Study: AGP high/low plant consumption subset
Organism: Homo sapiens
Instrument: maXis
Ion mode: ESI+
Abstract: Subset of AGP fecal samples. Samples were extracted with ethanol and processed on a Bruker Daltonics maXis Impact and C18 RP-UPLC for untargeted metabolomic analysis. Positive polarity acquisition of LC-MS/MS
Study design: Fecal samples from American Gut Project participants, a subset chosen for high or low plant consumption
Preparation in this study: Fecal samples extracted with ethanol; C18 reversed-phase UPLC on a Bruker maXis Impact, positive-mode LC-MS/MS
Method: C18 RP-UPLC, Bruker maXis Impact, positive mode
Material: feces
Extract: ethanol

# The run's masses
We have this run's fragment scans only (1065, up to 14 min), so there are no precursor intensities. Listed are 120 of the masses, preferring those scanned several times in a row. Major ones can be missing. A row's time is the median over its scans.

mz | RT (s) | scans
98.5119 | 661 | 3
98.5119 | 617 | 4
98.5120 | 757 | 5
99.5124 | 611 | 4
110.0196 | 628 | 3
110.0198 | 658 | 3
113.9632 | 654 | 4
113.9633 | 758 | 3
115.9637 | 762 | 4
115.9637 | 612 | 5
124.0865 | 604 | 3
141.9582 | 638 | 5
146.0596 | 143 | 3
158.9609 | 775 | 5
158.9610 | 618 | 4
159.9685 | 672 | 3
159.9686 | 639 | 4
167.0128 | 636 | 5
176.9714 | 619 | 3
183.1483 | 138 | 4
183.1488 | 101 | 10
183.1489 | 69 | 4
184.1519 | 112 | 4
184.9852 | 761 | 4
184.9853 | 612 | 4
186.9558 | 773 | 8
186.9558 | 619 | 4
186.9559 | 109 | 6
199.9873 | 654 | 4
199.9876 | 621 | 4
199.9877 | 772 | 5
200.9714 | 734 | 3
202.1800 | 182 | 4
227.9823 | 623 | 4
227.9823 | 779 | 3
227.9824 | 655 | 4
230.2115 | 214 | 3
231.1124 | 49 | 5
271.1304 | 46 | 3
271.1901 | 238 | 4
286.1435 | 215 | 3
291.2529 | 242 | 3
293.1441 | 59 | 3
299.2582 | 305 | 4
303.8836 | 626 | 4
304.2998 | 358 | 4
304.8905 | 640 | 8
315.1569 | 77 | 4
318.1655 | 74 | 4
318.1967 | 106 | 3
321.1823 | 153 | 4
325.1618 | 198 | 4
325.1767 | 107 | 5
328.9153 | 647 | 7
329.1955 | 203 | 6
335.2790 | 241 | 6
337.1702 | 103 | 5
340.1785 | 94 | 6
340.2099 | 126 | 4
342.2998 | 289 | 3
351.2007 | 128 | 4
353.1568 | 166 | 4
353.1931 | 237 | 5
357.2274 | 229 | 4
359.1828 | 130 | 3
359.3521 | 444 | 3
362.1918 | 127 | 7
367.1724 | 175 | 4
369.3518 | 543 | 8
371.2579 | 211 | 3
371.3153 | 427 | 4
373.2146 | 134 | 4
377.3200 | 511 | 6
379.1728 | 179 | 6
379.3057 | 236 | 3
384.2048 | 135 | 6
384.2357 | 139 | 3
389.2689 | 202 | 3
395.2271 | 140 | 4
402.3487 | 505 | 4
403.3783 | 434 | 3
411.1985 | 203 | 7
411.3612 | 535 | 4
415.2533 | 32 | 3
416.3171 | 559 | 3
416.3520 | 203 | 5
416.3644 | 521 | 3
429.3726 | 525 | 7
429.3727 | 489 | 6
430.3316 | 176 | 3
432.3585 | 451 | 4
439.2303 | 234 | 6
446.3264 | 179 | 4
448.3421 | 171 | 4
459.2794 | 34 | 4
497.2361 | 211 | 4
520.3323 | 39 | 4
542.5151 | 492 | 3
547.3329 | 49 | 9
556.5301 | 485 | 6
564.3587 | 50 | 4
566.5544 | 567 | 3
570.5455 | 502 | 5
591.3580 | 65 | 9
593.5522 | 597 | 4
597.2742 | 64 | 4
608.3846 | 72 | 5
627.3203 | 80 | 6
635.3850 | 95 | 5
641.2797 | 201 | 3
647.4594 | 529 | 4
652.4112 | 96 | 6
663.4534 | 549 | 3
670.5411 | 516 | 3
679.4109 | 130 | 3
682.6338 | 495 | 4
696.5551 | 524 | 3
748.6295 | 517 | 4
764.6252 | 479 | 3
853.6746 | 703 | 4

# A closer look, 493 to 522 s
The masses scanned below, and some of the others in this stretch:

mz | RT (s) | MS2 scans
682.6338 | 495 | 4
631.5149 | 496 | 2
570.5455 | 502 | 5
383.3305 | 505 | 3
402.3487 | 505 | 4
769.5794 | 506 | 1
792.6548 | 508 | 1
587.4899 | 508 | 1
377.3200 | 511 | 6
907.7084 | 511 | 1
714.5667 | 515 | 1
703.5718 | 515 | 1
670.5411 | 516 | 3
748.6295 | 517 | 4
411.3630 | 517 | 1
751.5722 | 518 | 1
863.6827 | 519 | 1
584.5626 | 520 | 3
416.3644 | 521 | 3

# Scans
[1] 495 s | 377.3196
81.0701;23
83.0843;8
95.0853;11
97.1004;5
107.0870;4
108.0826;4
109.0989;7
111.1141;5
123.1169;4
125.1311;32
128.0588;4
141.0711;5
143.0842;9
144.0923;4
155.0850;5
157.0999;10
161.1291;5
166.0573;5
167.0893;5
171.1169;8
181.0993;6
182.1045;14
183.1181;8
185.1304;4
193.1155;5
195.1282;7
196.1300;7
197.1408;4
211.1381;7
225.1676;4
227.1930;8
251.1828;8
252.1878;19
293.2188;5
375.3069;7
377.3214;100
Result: Best ion formula, uncertain: C28H41+. This scan alone may not settle the call.

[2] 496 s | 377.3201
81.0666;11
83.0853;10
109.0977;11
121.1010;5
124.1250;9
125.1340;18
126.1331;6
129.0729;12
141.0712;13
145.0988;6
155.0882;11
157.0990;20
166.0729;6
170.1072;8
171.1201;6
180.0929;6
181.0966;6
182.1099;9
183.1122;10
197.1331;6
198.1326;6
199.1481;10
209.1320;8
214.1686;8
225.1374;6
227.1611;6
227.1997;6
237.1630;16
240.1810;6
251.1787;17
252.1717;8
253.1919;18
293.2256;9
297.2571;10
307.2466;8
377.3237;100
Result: Low-mass fragments fit 121.1010 C9H13+, 83.0853 C6H11+. No confident formula. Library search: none.

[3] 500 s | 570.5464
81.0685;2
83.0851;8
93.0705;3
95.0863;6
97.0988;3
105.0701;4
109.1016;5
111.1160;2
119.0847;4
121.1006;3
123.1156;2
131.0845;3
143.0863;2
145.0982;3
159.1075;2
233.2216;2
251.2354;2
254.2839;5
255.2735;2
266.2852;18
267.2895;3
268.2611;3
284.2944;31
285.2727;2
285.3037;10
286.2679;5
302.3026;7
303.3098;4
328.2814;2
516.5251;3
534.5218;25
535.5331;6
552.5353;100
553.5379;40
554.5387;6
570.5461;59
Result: Tentatively the lipid Cer 35:0;O3 (C35H71NO4, [M+H]+). Estimated probability 0.51.
Peak formulas, by exact mass: 83.0851 C6H11+ | 95.0863 C7H11+ | 105.0701 C8H9+ | 109.1016 C8H13+ | 254.2839 C17H36N+ | 284.2944 C18H38NO+ | 534.5218 C35H68NO2+ loss of 2 H2O | 552.5353 C35H70NO3+ loss of H2O | 570.5461 C35H72NO4+ precursor

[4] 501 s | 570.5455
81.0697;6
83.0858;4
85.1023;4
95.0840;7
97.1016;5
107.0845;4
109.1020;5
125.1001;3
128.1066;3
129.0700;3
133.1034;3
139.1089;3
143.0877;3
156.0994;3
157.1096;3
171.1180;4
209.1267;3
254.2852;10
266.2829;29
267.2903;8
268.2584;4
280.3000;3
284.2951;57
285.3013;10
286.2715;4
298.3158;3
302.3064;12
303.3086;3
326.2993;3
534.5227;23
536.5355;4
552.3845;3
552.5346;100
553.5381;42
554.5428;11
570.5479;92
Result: Precursor loses H2O to 552.5346, 2 H2O to 534.5227. Low-mass fragments fit 81.0697 C6H9+. No confident formula. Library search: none.

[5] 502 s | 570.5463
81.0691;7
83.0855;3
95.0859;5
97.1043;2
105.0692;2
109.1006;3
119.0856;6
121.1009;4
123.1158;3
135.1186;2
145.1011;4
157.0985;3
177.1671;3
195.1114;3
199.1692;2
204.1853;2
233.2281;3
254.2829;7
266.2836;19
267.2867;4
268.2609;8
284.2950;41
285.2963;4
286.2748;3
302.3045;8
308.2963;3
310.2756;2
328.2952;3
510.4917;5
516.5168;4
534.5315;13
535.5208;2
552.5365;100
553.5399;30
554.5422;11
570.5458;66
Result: Tentatively the lipid Cer 35:0;O3 (C35H71NO4, [M+H]+). Estimated probability 0.51.
Peak formulas, by exact mass: 81.0691 C6H9+ | 95.0859 C7H11+ | 119.0856 C9H11+ | 254.2829 C17H36N+ | 266.2836 C18H36N+ | 284.2950 C18H38NO+ | 302.3045 C18H40NO2+ | 552.5365 C35H70NO3+ loss of H2O | 570.5458 C35H72NO4+ precursor

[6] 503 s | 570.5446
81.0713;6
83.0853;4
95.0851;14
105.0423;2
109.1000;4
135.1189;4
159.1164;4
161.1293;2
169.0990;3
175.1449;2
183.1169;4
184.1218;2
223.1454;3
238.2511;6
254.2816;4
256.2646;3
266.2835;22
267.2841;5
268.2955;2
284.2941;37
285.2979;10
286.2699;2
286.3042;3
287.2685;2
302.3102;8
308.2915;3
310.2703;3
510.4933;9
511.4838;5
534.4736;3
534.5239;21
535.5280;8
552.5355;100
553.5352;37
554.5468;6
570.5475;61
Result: Tentatively the lipid Cer 35:0;O3 (C35H71NO4, [M+H]+). Estimated probability 0.51.
Peak formulas, by exact mass: 95.0851 C7H11+ | 109.1000 C8H13+ | 159.1164 C12H15+ | 266.2835 C18H36N+ | 284.2941 C18H38NO+ | 534.5239 C35H68NO2+ loss of 2 H2O | 552.5355 C35H70NO3+ loss of H2O | 570.5475 C35H72NO4+ precursor

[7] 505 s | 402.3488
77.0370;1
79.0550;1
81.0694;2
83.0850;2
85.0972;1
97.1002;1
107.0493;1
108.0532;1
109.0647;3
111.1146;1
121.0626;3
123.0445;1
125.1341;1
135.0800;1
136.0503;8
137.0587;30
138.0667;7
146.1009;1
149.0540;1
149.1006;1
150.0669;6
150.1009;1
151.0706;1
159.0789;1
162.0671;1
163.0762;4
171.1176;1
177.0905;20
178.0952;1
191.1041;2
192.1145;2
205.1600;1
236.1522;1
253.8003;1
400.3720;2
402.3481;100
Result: Low-mass fragments fit 109.0647 C7H9O+, 83.0850 C6H11+, 81.0694 C6H9+. Tentative formulas, best first: C23H49NO2P+ 0.08. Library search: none.

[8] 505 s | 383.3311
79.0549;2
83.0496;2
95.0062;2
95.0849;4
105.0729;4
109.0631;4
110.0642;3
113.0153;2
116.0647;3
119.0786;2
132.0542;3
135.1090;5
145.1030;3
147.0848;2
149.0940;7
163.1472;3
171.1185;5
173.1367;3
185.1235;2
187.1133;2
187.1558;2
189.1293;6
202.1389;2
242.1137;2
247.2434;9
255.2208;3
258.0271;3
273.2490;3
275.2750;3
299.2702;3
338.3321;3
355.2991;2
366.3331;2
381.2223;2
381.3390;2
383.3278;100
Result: Best ion formula, uncertain: C27H43O+. This scan alone may not settle the call.

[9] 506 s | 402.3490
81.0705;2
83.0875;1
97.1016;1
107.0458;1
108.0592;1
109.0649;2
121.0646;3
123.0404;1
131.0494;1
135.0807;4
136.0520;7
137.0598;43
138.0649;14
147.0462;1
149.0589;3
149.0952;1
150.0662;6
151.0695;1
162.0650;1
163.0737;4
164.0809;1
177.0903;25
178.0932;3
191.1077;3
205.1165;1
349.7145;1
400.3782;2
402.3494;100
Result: Low-mass fragments fit 135.0807 C9H11O+, 121.0646 C8H9O+, 81.0705 C6H9+. No confident formula. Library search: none.

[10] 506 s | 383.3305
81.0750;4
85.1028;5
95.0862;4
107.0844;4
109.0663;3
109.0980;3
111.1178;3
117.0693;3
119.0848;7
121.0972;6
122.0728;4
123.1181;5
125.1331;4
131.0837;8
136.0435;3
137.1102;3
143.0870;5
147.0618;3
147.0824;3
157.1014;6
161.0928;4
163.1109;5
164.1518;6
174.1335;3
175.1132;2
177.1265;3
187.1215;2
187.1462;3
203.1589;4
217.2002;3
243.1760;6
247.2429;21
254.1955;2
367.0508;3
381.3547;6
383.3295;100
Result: Best ion formula, uncertain: C27H43O+.

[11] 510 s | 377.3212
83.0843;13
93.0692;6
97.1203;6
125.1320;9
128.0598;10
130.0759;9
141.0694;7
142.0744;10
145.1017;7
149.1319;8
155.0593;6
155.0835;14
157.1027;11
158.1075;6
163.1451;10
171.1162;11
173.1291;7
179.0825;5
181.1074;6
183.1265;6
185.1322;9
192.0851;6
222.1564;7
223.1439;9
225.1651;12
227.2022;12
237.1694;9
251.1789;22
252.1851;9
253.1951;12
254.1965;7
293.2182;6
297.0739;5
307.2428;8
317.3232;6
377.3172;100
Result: Best ion formula, uncertain: C28H41+. This scan alone may not settle the call.

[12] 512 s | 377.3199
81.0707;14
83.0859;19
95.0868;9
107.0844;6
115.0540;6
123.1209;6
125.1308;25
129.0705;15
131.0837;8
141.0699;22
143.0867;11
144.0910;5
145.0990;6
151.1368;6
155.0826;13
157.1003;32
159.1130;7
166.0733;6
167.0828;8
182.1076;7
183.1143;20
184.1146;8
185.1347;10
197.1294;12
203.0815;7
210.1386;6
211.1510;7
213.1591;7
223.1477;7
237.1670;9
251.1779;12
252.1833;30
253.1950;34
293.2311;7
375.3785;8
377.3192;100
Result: Best ion formula, uncertain: C28H41+.

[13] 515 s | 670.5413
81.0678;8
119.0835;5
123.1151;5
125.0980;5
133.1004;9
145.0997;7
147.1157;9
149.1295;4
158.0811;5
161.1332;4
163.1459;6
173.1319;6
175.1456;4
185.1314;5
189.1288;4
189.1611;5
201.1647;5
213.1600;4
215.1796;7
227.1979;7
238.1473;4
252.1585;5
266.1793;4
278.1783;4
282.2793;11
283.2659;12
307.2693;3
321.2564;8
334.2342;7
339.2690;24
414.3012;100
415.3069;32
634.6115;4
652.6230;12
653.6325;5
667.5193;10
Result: Best ion formula, uncertain: C42H72NO5+. Estimated probability 0.71.
Peak formulas, by exact mass: 133.1004 C10H13+ | 147.1157 C11H15+ | 158.0811 C7H12NO3+ | 173.1319 C13H17+ | 185.1314 C14H17+ | 215.1796 C16H23+ | 252.1585 C14H22NO3+ | 282.2793 C18H36NO+ | 321.2564 C24H33+ | 339.2690 C24H35O+ | 414.3012 C26H40NO3+
Structure candidates for C42H73NO6 [M+H-H2O]+, most likely first: CCCCCCCCCCCCCCCC(=O)OC1CCC2(C)C(CCC3C2CC(O)C2(C)C(C(C)CCC(=O)NCC(=O)O)CCC32)C1 (31%) | other (69%)

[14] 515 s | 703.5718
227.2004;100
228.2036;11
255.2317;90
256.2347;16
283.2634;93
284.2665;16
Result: [M+H]+ of C40H78O9; probably CCCCCCCCCCCCCCCC(=O)OCCOCCOCCOCCOCCOCCOC(=O)CCCCCCCCCCC or a near isomer. Estimated probability 0.72.
Peak formulas, by exact mass: 227.2004 C14H27O2+ | 255.2317 C16H31O2+ | 283.2634 C18H35O2+

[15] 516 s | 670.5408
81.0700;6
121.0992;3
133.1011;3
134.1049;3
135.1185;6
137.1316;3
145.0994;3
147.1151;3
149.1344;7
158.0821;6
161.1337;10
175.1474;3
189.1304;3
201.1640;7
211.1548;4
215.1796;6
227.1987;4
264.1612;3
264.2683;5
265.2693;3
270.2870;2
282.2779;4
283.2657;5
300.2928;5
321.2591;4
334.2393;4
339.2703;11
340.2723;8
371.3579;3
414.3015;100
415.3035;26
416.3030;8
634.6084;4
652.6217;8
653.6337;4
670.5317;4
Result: Best ion formula, uncertain: C42H72NO5+.

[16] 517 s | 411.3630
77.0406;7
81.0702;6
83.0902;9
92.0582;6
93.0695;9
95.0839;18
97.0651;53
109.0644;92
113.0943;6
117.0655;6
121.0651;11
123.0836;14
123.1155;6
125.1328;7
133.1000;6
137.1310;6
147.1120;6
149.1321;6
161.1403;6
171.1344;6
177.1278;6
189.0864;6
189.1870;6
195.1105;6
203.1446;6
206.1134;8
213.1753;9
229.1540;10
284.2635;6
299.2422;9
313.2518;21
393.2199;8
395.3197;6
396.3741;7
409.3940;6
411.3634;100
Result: Best ion formula, uncertain: C29H47O+. This scan alone may not settle the call. Estimated probability 0.79.
Peak formulas, by exact mass: 81.0702 C6H9+ | 93.0695 C7H9+ | 97.0651 C6H9O+ | 109.0644 C7H9O+ | 121.0651 C8H9O+ | 123.1155 C9H15+ | 125.1328 C9H17+ | 133.1000 C10H13+ | 149.1321 C11H17+ | 177.1278 C12H17O+ | 313.2518 C22H33O+ loss of C7H14 | 411.3634 C29H47O+ precursor
Structure candidates for C29H46O [M+H]+, most likely first: Stigmasta-4,22-dien-3-one, CCC(C=CC(C)C1CCC2C3CCC4=CC(=O)CCC4(C)C3CCC12C)C(C)C (10%) | C=C(CCC(C)C1CCC2C3CCC4=CC(=O)CCC4(C)C3CCC12C)C(C)(C)C (7%) | C=C(C)C(C)(C)CCC(C)C1CCC2C3CCC4=CC(=O)CCC4(C)C3CCC12C (5%) | C=C(CCC(C)C1CCC2C3CCC4=CC(=O)CCC4(C)C3CCC12C)C(C)CC (3%) | other (75%)

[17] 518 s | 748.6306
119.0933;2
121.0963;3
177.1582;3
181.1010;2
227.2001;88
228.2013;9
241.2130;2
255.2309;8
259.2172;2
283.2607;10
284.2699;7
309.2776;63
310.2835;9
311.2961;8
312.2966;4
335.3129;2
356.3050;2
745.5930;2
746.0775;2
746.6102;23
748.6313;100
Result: Tentatively CCCCCCCCCCCCCCCCCC(=O)OCCOCCOCCOCCOCCOCCOC(=O)CCCCCCCCCCC or a related isomer (C42H82O9, [M+NH4]+). Estimated probability 0.58.
Peak formulas, by exact mass: 227.2001 C14H27O2+ | 255.2309 C16H31O2+ | 309.2776 C20H37O2+ | 748.6313 C42H86NO9+ precursor

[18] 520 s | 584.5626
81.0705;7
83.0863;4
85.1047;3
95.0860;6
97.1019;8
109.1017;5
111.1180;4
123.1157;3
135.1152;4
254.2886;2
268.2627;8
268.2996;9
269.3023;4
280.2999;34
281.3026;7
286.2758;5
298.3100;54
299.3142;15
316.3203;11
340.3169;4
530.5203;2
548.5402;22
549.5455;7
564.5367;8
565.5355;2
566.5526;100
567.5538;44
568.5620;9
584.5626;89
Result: The ion is C36H74NO4+.

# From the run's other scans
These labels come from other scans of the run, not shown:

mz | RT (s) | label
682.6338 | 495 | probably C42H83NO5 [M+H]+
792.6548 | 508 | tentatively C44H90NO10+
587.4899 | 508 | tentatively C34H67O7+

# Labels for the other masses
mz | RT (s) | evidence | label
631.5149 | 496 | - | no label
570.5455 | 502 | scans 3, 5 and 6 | tentatively Cer 35:0;O3, C35H71NO4 [M+H]+
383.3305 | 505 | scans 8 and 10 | tentatively C27H43O+
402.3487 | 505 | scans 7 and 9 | no label
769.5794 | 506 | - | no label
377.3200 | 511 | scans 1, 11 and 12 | tentatively C28H41+
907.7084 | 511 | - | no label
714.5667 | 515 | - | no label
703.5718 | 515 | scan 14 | likely CCCCCCCCCCCCCCCC(=O)OCCOCCOCCOCCOCCOCCOC(=O)CCCCCCCCCCC or an isomer, C40H78O9 [M+H]+, usually a lab contaminant
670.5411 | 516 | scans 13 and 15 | tentatively C42H72NO5+
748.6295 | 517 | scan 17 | tentatively CCCCCCCCCCCCCCCCCC(=O)OCCOCCOCCOCCOCCOCCOC(=O)CCCCCCCCCCC or an isomer, C42H82O9 [M+NH4]+, usually a lab contaminant
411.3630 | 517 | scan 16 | tentatively C29H47O+
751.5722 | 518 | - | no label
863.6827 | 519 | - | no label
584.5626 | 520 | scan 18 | probably C36H74NO4+
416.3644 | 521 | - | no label